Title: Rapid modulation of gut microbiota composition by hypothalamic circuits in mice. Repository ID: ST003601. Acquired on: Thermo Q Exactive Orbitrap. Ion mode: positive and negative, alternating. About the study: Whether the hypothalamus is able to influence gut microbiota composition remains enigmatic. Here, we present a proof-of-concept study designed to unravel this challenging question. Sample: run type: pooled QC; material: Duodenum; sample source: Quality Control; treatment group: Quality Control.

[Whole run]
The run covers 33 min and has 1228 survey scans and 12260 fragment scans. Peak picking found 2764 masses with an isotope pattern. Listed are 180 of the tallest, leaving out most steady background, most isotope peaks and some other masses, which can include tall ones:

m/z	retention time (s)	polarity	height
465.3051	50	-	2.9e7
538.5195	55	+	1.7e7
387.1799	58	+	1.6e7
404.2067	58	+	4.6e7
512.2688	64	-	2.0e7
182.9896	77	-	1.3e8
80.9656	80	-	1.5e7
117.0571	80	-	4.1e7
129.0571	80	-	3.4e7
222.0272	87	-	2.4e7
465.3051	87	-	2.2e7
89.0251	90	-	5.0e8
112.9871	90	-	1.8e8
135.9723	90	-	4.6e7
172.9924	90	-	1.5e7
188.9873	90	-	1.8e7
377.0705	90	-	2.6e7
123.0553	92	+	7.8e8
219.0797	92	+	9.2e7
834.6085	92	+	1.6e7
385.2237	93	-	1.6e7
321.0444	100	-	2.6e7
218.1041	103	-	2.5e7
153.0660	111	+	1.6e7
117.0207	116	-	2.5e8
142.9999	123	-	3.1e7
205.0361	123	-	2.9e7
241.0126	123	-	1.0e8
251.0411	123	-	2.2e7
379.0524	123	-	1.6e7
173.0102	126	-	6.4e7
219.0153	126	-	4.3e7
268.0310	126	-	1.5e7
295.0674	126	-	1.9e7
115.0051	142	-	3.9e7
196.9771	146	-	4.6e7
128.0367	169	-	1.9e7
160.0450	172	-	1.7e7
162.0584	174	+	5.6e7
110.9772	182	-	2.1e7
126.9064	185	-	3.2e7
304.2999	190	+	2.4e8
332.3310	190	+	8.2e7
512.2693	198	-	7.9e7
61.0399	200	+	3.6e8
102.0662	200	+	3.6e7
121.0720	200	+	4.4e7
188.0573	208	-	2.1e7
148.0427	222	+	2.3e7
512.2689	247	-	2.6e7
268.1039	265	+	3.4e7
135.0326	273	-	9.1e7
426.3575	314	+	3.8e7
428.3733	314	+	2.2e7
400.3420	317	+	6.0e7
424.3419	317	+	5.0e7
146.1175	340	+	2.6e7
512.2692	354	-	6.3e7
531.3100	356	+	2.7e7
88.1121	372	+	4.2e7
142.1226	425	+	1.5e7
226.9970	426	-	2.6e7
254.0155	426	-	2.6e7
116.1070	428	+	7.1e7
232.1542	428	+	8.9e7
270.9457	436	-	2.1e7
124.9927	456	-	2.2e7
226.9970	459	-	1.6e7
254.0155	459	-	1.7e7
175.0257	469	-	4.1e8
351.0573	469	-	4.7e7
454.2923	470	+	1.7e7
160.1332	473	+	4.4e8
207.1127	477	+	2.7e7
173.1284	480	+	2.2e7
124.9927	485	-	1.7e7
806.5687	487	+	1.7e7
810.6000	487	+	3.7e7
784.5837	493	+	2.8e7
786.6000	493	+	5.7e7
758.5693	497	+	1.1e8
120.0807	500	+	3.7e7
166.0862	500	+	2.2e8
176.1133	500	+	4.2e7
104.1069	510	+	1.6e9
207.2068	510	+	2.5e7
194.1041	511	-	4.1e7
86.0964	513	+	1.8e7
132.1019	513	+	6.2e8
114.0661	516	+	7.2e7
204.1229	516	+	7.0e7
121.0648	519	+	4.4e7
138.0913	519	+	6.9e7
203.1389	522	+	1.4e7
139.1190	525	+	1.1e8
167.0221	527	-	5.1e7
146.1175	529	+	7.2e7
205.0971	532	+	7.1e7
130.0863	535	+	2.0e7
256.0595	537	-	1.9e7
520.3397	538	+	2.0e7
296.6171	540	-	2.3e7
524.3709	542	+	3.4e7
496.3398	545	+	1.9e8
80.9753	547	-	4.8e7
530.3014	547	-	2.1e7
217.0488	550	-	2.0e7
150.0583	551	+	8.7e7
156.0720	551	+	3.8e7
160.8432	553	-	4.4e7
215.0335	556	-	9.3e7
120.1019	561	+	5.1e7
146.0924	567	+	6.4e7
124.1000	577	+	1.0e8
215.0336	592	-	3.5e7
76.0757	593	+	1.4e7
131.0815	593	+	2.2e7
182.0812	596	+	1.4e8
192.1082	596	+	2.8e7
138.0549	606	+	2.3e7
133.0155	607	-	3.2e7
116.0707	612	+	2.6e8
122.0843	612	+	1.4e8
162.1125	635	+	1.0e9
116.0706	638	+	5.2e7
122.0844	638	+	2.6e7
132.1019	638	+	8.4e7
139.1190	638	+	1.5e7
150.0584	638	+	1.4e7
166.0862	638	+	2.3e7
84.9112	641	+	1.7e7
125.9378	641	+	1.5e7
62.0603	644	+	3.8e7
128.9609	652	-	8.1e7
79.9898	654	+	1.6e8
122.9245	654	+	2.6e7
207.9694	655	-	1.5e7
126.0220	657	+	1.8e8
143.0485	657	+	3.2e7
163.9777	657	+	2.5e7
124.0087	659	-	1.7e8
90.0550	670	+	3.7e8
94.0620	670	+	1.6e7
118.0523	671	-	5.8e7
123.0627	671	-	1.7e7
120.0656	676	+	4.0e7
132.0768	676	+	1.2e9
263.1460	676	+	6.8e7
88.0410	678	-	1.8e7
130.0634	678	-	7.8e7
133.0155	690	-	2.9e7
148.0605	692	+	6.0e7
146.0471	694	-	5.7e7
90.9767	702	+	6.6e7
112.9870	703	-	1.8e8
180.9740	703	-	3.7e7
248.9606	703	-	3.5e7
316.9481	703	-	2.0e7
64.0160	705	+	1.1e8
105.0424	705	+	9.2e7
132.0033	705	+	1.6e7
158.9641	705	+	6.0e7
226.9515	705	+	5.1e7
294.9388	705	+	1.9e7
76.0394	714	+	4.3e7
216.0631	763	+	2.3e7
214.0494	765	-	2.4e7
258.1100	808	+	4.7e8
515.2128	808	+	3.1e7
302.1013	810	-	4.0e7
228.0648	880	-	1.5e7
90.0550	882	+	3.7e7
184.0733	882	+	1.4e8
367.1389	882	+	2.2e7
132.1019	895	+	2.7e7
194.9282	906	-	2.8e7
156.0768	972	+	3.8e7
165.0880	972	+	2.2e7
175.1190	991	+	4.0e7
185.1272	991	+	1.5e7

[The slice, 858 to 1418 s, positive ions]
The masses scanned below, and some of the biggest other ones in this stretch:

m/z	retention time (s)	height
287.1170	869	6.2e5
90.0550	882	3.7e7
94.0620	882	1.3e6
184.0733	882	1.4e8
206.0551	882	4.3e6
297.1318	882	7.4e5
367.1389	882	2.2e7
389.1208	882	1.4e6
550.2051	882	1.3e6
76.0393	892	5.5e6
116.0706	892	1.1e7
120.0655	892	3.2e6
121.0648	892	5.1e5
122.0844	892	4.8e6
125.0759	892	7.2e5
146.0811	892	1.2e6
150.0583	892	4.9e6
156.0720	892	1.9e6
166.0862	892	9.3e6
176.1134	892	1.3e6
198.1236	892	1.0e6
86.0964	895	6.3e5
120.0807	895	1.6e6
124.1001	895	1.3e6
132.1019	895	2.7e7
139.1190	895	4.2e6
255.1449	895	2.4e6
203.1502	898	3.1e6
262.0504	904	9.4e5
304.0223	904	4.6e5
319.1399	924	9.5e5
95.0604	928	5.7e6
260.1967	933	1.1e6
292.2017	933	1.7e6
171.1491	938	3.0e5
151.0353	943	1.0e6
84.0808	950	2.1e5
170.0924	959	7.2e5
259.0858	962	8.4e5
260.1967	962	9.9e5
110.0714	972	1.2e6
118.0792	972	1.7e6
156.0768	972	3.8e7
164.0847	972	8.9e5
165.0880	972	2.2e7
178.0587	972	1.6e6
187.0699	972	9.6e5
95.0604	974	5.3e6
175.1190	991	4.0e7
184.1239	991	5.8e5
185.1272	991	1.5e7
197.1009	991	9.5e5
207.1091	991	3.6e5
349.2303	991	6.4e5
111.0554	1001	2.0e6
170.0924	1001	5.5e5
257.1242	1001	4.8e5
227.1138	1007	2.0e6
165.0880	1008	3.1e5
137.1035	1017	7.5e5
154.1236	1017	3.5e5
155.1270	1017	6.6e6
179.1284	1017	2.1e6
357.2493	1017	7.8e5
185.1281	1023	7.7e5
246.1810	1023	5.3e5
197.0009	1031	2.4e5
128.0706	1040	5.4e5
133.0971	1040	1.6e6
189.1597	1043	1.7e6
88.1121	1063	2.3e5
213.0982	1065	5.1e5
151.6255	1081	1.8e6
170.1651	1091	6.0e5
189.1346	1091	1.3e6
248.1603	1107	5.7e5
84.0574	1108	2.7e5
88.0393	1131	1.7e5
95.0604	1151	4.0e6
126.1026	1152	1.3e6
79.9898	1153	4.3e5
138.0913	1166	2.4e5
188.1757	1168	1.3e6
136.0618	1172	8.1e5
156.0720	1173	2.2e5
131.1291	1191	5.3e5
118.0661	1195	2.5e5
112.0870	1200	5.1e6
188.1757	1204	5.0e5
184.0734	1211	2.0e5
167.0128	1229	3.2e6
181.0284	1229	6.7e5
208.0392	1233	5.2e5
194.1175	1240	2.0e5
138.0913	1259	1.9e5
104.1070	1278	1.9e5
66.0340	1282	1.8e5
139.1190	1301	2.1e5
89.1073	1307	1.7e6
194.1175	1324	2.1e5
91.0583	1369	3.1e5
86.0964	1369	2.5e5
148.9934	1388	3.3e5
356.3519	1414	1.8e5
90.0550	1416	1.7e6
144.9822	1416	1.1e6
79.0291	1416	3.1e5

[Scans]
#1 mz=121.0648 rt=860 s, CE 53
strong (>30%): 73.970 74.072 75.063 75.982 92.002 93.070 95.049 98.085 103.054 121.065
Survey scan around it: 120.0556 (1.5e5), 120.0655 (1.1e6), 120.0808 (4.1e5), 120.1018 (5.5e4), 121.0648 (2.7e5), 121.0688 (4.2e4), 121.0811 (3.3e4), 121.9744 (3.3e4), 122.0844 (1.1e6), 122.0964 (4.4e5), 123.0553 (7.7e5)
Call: Tentative composition C8H9O+.

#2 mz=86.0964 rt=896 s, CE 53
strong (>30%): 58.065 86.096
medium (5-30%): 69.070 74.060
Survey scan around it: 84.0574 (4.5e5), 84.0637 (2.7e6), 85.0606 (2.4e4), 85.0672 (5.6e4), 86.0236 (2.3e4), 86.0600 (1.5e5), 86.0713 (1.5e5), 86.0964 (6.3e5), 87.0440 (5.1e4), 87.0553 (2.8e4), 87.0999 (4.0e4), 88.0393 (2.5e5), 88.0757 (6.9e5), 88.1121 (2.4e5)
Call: C5H12N+; most likely C5H11N as [M+H]+. No structure assigned. Confidence 0.72.
Fragment ions:
- 86.096: C5H12N+ (precursor)
- 69.070: C5H9+
- 58.065: C3H8N+

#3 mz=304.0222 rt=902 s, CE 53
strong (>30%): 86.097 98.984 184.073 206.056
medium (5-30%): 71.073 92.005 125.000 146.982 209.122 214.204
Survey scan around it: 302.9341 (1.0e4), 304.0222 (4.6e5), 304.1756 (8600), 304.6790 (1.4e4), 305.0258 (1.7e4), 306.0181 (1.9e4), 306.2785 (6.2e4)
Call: By mass alone: 86.097 C5H12N+. No confident formula. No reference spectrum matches.

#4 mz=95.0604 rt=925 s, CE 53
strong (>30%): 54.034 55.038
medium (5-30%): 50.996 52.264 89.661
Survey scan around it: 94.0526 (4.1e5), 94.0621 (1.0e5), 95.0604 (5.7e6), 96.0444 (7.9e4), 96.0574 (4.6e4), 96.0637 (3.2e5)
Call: Tentative composition C5H7N2+. May be an in-source fragment. Some main peaks are unassigned, so the spectrum may be mixed.

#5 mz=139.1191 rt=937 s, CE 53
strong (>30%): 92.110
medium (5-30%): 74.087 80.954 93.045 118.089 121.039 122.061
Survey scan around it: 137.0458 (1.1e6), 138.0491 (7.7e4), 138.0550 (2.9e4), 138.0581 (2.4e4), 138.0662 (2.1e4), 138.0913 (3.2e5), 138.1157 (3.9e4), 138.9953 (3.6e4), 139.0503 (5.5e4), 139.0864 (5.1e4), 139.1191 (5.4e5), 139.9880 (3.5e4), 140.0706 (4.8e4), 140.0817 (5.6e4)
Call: No confident formula. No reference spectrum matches.

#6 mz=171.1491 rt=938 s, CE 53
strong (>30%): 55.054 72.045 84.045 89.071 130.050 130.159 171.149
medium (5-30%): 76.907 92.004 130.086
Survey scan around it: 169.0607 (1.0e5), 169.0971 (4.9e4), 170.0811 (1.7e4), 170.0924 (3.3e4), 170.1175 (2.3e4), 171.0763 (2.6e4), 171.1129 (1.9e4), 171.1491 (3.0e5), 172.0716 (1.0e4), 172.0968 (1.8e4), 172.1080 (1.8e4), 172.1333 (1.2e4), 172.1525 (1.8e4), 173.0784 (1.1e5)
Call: Tentatively 3-Cyclohexyl-1,1-dimethylurea, CN(C)C(=O)NC1CCCCC1 (C9H18N2O, [M+H]+). Confidence 0.60.
Fragment ions:
- 171.149: C9H19N2O+ (precursor)
- 89.071: C3H9N2O+
- 84.045: C4H6NO+
- 72.045: C3H6NO+
- 55.054: C4H7+
Chance of each structure for C9H18N2O [M+H]+:
- 3-Cyclohexyl-1,1-dimethylurea, CN(C)C(=O)NC1CCCCC1, p=0.60
- N,N,4,4,6-pentamethyl-5,6-dihydro-1,3-oxazin-2-amine, CC1CC(C)(C)N=C(N(C)C)O1, p=0.10
- none of these, p=0.30

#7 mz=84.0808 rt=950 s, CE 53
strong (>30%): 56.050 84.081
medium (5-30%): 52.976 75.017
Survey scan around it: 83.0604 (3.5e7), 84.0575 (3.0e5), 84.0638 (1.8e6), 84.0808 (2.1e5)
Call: C5H10N+; most likely C5H9N as [M+H]+. No structure assigned. Confidence 0.77. The spectrum may be mixed.
Fragment ions:
- 84.081: C5H10N+ (precursor)
- 56.050: C3H6N+
Chance of each structure for C5H9N [M+H]+:
- Pentanenitrile, CCCCC#N, p=0.17
- 2-Methylbutyronitrile, CCC(C)C#N, p=0.03
- none of these, p=0.80

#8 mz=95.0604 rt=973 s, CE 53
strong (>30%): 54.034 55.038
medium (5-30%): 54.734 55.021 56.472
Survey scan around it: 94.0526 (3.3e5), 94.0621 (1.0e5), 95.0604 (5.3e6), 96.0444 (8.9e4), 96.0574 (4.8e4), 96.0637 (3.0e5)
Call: Tentative composition C5H7N2+. Some main peaks are unassigned, so the spectrum may be mixed.

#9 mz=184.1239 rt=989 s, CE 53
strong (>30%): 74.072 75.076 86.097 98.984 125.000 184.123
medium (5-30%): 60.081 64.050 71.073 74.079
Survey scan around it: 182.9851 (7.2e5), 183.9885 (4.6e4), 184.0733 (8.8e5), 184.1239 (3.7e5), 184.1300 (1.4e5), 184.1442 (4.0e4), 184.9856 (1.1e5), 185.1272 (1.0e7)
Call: No confident formula. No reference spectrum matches. The spectrum may be mixed.

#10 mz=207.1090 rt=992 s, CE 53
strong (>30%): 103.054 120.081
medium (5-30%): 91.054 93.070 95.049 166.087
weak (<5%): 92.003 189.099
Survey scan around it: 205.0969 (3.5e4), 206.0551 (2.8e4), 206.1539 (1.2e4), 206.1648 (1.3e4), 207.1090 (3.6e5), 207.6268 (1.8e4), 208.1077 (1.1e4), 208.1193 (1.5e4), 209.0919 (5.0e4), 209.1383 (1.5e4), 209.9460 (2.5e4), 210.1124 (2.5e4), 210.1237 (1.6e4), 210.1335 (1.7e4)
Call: By mass alone: 95.049 C6H7O+, 93.070 C7H9+. No confident formula. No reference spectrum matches.

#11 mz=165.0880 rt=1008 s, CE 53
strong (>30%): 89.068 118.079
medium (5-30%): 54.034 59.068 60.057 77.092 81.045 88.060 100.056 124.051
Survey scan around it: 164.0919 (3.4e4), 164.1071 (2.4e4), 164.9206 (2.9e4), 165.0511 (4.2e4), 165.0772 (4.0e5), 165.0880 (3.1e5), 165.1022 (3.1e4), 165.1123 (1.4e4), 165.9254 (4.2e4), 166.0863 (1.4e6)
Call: No confident formula. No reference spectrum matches. The spectrum may be mixed.

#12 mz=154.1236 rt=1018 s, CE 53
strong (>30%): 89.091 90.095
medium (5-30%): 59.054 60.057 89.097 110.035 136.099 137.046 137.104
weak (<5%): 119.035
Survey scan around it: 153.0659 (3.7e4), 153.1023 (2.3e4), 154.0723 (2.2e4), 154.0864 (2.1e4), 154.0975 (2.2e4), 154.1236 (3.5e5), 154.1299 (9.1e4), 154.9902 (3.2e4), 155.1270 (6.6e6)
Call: No confident formula. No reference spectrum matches.

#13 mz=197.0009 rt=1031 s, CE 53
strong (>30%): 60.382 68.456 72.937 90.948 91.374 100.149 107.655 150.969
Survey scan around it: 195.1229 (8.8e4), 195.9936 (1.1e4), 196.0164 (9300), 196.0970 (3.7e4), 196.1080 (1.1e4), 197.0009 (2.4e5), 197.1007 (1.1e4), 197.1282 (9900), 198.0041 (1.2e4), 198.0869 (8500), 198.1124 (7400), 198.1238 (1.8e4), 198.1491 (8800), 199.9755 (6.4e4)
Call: Reads as inorganic or metal-containing ion. Confidence 0.80.

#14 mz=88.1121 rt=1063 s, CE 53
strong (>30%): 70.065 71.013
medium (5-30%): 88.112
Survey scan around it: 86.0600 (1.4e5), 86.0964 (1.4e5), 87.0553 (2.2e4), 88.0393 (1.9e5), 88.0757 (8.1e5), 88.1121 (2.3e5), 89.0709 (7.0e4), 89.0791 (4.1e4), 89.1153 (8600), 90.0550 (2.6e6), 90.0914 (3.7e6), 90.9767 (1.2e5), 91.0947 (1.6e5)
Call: Composition C5H14N+; not identified further. The spectrum may be mixed.

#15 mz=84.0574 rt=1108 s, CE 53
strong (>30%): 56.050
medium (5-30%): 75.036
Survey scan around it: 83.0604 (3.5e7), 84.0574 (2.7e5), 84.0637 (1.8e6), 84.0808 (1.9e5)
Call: Tentative composition C3H6N3+. The spectrum may be mixed.

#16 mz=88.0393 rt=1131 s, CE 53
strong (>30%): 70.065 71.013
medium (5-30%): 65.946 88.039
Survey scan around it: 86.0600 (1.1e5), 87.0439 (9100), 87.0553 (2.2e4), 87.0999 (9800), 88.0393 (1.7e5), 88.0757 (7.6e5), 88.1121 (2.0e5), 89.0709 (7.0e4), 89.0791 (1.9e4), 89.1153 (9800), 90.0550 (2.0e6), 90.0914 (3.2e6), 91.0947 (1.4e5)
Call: Composition C3H6NO2+; not identified further. The spectrum may be mixed.

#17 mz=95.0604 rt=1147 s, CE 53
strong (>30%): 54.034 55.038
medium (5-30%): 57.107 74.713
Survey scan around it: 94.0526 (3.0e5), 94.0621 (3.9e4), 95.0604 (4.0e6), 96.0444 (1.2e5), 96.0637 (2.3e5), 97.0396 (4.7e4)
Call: Composition C5H7N2+; not identified further. Some main peaks are unassigned, so the spectrum may be mixed.

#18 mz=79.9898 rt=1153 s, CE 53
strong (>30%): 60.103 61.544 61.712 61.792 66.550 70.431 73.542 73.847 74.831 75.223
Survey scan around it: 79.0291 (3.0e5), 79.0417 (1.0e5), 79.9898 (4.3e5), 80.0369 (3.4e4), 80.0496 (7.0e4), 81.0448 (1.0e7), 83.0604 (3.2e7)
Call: Reads as inorganic or metal-containing ion. Confidence 0.65.

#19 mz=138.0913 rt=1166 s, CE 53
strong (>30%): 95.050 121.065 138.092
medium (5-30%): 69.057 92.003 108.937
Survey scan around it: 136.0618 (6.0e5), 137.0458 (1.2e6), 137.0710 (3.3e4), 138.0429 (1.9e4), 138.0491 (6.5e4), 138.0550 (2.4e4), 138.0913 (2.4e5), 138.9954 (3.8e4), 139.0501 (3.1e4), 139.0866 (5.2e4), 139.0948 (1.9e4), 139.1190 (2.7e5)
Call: C8H12NO+; most likely C8H11NO as [M+H]+. No structure assigned. Confidence 0.89.
Fragment ions:
- 138.092: C8H12NO+ (precursor)
- 121.065: C8H9O+
- 95.050: C6H7O+
Chance of each structure for C8H11NO [M+H]+:
- Tyramine, NCCc1ccc(O)cc1, p=0.34
- m-Tyramine, NCCc1cccc(O)c1, p=0.07
- 3-amino-3-methylcyclohepta-1,4,6-trien-1-ol, CC1(N)C=CC=CC(O)=C1, p=0.05
- none of these, p=0.54

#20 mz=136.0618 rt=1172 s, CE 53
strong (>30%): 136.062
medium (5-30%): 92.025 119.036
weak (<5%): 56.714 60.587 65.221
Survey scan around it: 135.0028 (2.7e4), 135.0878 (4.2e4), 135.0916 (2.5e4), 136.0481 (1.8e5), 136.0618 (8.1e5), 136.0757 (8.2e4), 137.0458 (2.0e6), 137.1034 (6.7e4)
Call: Composition C5H6N5+; not identified further. Confidence 1.00.
Fragment ions:
- 136.062: C5H6N5+ (precursor)
- 119.036: C5H3N4+
- 92.025: C4H2N3+

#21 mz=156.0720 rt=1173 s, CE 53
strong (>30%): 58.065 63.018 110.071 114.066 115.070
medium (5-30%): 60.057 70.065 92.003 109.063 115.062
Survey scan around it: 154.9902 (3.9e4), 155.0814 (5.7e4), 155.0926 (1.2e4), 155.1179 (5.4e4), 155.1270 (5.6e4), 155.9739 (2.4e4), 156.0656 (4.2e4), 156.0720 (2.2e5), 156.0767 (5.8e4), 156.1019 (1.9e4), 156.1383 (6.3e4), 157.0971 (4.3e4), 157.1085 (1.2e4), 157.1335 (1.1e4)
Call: No confident formula. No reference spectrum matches.

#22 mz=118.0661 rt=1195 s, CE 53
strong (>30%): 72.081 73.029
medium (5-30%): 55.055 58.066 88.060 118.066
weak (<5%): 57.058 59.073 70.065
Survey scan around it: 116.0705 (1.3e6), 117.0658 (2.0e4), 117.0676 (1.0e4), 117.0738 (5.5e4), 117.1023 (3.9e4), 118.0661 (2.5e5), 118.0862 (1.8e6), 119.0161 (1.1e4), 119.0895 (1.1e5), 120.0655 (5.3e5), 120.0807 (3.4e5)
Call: No confident formula. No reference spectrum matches. The spectrum may be mixed.

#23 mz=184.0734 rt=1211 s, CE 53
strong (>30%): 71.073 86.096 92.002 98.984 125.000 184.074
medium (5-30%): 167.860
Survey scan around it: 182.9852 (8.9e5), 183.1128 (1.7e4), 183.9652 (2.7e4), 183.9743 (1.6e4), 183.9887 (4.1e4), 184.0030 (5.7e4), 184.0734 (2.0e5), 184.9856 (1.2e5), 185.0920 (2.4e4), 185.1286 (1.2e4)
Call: Tentatively Phosphocholine, C[N+](C)(C)CCOP(=O)([O-])O or a related isomer (C5H15NO4P, [M]+). Confidence 0.63.
Fragment ions:
- 184.074: C5H15NO4P+ (precursor)
- 125.000: C2H6O4P+
- 98.984: H4O4P+
- 86.096: C5H12N+
Chance of each structure for C5H14NO4P [M]+:
- Phosphocholine, C[N+](C)(C)CCOP(=O)([O-])O, p=0.47
- none of these, p=0.53

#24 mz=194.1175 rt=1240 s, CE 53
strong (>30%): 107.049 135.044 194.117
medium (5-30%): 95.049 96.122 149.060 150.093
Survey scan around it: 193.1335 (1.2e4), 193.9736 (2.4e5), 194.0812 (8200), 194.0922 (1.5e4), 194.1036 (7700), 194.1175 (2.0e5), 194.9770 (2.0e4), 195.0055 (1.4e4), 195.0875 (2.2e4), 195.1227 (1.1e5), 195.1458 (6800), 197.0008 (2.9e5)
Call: Precursor loses C3H9N to 135.044. By mass alone: 107.049 C7H7O+, 95.049 C6H7O+. No confident formula. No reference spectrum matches. The spectrum may be mixed.

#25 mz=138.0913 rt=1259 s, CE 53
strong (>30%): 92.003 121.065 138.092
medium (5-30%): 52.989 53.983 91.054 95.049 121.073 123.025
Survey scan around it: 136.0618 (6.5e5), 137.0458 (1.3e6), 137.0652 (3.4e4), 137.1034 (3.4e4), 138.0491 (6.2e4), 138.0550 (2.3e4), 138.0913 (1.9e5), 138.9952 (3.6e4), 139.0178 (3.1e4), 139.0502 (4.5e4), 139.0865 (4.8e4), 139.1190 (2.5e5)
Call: Composition C8H12NO+; not identified further. A better scan would help confirm this.

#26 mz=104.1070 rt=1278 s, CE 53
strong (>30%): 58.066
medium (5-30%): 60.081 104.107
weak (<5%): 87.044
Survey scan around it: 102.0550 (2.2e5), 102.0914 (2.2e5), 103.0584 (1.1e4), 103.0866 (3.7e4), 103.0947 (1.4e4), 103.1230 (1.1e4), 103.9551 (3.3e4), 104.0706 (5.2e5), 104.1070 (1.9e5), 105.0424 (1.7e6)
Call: Tentatively Choline, C[N+](C)(C)CCO or a related isomer (C5H14NO, [M]+). Confidence 0.61. The spectrum may be mixed.
Fragment ions:
- 104.107: C5H14NO+ (precursor)
- 60.081: C3H10N+
- 58.066: C3H8N+
Chance of each structure for C5H14NO [M]+:
- Choline, C[N+](C)(C)CCO, p=0.45
- none of these, p=0.55

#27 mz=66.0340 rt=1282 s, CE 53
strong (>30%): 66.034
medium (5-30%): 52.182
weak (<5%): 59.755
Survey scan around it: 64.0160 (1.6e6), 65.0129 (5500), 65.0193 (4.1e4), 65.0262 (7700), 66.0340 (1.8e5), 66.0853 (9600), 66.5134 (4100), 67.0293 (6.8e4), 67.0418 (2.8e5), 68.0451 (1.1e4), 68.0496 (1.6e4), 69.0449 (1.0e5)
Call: Tentative composition C4H4N+. Another ion of the same compound would help confirm this.

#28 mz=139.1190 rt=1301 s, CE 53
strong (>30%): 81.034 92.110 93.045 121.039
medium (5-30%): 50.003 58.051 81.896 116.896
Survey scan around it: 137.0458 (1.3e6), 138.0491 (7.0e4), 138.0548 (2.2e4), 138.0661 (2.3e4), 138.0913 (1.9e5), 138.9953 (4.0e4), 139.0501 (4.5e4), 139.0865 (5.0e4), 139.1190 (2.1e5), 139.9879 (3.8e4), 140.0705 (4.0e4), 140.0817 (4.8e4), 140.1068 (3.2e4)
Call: No confident formula. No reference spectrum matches.

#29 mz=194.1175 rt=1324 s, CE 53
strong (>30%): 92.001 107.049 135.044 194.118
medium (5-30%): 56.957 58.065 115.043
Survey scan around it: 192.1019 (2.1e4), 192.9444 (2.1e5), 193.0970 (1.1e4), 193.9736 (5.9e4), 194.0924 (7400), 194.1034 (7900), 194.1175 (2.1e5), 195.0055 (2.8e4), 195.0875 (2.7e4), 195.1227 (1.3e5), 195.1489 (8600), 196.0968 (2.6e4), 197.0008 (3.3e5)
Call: Precursor loses C3H9N to 135.044. By mass alone: 107.049 C7H7O+, 58.065 C3H8N+. No confident formula. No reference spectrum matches.

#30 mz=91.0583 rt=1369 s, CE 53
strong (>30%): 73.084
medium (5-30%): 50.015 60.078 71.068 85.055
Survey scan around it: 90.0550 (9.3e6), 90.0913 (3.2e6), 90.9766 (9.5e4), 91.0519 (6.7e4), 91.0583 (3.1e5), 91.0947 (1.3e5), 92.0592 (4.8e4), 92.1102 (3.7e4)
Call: Composition C3H8NO2+; not identified further. What was isolated is the M+1 isotope of that ion.

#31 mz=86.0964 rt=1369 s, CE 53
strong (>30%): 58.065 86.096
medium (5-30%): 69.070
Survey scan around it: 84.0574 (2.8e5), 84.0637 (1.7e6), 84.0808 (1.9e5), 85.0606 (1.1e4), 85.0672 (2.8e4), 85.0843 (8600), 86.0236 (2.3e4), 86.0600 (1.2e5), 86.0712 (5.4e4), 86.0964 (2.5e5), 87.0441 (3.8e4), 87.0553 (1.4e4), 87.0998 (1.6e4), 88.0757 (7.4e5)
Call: C5H12N+; most likely C5H11N as [M+H]+. No structure assigned. Confidence 0.87.
Fragment ions:
- 86.096: C5H12N+ (precursor)
- 69.070: C5H9+
- 58.065: C3H8N+

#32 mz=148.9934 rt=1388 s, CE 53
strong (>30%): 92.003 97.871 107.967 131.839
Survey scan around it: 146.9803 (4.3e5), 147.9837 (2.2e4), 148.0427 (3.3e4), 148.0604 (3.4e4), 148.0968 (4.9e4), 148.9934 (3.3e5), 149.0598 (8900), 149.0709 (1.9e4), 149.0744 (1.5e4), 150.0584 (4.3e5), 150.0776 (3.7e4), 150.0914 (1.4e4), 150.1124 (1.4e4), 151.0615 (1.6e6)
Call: Reads as inorganic or metal-containing ion. Confidence 0.65.

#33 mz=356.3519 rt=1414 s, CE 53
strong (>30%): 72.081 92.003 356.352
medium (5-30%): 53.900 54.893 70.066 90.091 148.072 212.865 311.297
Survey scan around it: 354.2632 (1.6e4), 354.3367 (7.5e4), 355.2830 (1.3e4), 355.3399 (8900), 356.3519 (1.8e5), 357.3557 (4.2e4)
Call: C22H46NO2+; most likely C22H45NO2 as [M+H]+. No structure assigned. A better scan would help confirm this. Confidence 0.84.
Fragment ions:
- 356.352: C22H46NO2+ (precursor)
- 90.091: C4H12NO+
- 72.081: C4H10N+
- 70.066: C4H8N+
Chance of each structure for C22H45NO2 [M+H]+:
- 2-(dimethylamino)ethyl octadecanoate, CCCCCCCCCCCCCCCCCC(=O)OCCN(C)C, p=0.19
- none of these, p=0.81

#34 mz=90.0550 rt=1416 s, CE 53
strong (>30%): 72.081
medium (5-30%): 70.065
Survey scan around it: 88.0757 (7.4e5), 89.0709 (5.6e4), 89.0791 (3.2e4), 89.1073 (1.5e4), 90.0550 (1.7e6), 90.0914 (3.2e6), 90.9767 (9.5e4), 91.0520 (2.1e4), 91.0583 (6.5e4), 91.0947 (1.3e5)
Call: Composition C3H8NO2+; not identified further. Some main peaks are unassigned, so the spectrum may be mixed. The spectrum may be mixed.

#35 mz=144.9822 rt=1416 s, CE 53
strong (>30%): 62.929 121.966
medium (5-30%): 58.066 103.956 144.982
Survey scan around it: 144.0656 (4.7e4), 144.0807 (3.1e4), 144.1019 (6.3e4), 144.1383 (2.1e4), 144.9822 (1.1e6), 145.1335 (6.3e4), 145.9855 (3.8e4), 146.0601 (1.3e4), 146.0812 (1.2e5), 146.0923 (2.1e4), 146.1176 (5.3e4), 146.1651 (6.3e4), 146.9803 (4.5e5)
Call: Reads as inorganic or metal-containing ion. Confidence 0.80.

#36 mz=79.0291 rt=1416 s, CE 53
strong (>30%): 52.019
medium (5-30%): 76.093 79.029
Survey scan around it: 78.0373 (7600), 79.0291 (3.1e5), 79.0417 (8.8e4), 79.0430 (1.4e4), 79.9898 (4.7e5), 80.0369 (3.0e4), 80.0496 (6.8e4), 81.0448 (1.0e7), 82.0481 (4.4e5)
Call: C4H3N2+; most likely C4H2N2 as [M+H]+. No structure assigned. A better scan would help confirm this. Confidence 0.87.
Fragment ions:
- 79.029: C4H3N2+ (precursor)
- 52.019: C3H2N+
Chance of each structure for C4H2N2 [M+H]+:
- fumaronitrile, N#CC=CC#N, p=0.33
- none of these, p=0.67

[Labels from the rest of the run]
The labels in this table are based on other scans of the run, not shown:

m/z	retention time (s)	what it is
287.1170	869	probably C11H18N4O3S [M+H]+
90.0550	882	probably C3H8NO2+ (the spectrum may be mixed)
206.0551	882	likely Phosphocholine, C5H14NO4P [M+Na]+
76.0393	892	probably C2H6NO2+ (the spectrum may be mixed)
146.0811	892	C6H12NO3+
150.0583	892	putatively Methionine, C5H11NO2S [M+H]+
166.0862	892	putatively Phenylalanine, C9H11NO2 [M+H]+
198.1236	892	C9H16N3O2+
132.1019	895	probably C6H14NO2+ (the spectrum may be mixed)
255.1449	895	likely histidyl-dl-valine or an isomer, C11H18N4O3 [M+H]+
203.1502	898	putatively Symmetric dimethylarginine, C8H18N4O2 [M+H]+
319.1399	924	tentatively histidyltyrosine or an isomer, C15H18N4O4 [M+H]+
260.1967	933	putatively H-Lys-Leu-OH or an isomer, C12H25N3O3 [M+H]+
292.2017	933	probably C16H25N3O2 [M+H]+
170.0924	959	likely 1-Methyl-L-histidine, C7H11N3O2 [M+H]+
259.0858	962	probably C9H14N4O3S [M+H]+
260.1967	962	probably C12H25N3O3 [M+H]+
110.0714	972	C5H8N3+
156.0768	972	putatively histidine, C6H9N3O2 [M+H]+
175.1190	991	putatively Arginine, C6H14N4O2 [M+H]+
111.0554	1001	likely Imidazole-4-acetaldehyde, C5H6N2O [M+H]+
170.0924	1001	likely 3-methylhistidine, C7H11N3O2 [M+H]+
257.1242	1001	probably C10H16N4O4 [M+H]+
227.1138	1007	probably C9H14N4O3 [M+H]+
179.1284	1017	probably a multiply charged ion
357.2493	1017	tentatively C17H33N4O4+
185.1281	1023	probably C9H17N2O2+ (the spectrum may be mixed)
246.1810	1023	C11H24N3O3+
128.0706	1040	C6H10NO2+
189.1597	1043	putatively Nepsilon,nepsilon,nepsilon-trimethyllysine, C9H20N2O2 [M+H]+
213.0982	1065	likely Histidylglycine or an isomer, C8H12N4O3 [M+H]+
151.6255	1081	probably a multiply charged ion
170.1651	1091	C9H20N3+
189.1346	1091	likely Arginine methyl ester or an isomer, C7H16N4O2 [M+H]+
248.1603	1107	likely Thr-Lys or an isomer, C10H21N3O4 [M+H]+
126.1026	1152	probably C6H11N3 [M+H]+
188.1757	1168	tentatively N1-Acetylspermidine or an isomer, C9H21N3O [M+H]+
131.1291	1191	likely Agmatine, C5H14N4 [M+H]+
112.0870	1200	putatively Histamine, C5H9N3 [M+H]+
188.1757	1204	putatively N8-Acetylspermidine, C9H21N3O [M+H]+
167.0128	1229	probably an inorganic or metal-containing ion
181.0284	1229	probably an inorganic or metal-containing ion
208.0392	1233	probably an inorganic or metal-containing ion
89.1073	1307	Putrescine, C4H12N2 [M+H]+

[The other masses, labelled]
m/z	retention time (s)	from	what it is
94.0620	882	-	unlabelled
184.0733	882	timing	probably [M+H]+ of the molecule that gives 206.0551 (likely Phosphocholine)
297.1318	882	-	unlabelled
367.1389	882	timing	probably [2M+H]+ of the molecule that gives 206.0551 (likely Phosphocholine)
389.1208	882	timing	probably [2M+Na]+ of the molecule that gives 206.0551 (likely Phosphocholine)
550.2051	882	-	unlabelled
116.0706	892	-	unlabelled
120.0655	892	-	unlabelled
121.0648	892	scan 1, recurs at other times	tentatively C8H9O+ (perhaps background, or a peak's tail)
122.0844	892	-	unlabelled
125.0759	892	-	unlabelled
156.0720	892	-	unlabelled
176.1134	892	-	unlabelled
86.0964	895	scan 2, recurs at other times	probably C5H11N [M+H]+ (perhaps background, or a peak's tail)
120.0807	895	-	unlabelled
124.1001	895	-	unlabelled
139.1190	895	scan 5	unlabelled
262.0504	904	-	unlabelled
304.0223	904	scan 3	unlabelled
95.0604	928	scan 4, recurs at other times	tentatively C5H7N2+ (the spectrum may be mixed) (perhaps background, or a peak's tail)
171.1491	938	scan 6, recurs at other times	tentatively 3-Cyclohexyl-1,1-dimethylurea, C9H18N2O [M+H]+ (perhaps background, or a peak's tail)
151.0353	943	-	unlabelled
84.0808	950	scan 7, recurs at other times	probably C5H9N [M+H]+ (the spectrum may be mixed) (perhaps background, or a peak's tail)
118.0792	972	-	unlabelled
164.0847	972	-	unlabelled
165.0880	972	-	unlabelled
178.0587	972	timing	probably [M+Na]+ of the molecule that gives 156.0768 (putatively histidine)
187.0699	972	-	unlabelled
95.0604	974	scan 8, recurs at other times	tentatively C5H7N2+ (the spectrum may be mixed) (perhaps background, or a peak's tail)
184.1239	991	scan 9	unlabelled
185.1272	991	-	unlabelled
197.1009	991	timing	probably [M+Na]+ of the molecule that gives 175.1190 (putatively Arginine)
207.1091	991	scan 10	unlabelled
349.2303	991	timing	probably [2M+H]+ of the molecule that gives 175.1190 (putatively Arginine)
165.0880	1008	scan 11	unlabelled
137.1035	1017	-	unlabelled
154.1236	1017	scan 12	unlabelled
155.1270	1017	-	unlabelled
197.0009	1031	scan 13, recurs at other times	probably an inorganic or metal-containing ion (perhaps background, or a peak's tail)
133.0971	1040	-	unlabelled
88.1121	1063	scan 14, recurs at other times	probably C5H14N+ (the spectrum may be mixed) (perhaps background, or a peak's tail)
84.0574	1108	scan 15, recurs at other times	tentatively C3H6N3+ (the spectrum may be mixed) (perhaps background, or a peak's tail)
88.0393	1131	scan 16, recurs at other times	probably C3H6NO2+ (the spectrum may be mixed) (perhaps background, or a peak's tail)
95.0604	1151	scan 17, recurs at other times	probably C5H7N2+ (the spectrum may be mixed) (perhaps background, or a peak's tail)
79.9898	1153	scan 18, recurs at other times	probably an inorganic or metal-containing ion (perhaps background, or a peak's tail)
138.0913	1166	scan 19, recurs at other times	probably C8H11NO [M+H]+ (perhaps background, or a peak's tail)
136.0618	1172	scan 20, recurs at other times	C5H6N5+ (perhaps background, or a peak's tail)
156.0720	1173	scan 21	unlabelled
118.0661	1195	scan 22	unlabelled
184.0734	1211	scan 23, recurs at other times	tentatively Phosphocholine or an isomer, C5H15NO4P [M]+ (perhaps background, or a peak's tail)
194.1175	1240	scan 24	unlabelled
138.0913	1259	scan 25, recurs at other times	probably C8H12NO+ (perhaps background, or a peak's tail)
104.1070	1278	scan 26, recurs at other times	tentatively Choline or an isomer, C5H14NO [M]+ (the spectrum may be mixed) (perhaps background, or a peak's tail)
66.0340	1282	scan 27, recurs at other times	tentatively C4H4N+ (perhaps background, or a peak's tail)
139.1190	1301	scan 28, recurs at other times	unlabelled (perhaps background, or a peak's tail)
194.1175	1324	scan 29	unlabelled
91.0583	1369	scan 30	perhaps an isotope peak of C3H8NO2+
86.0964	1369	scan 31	probably C5H11N [M+H]+
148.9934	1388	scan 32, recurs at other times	probably an inorganic or metal-containing ion (perhaps background, or a peak's tail)
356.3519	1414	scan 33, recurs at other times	probably C22H45NO2 [M+H]+ (perhaps background, or a peak's tail)
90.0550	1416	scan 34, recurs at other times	probably C3H8NO2+ (the spectrum may be mixed) (perhaps background, or a peak's tail)
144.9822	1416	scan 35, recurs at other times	probably an inorganic or metal-containing ion (perhaps background, or a peak's tail)
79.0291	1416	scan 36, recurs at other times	probably C4H2N2 [M+H]+ (perhaps background, or a peak's tail)

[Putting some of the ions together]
- At 882 s, 4 masses probably come from one molecule, likely Phosphocholine (C5H14NO4P): 206.0551 [M+Na]+, 184.0733 [M+H]+, 367.1389 [2M+H]+ and 389.1208 [2M+Na]+.
- At 972 s, 2 masses probably come from one molecule, putatively histidine (C6H9N3O2): 156.0768 [M+H]+ and 178.0587 [M+Na]+.
- At 991 s, 3 masses probably come from one molecule, putatively Arginine (C6H14N4O2): 175.1190 [M+H]+, 197.1009 [M+Na]+ and 349.2303 [2M+H]+.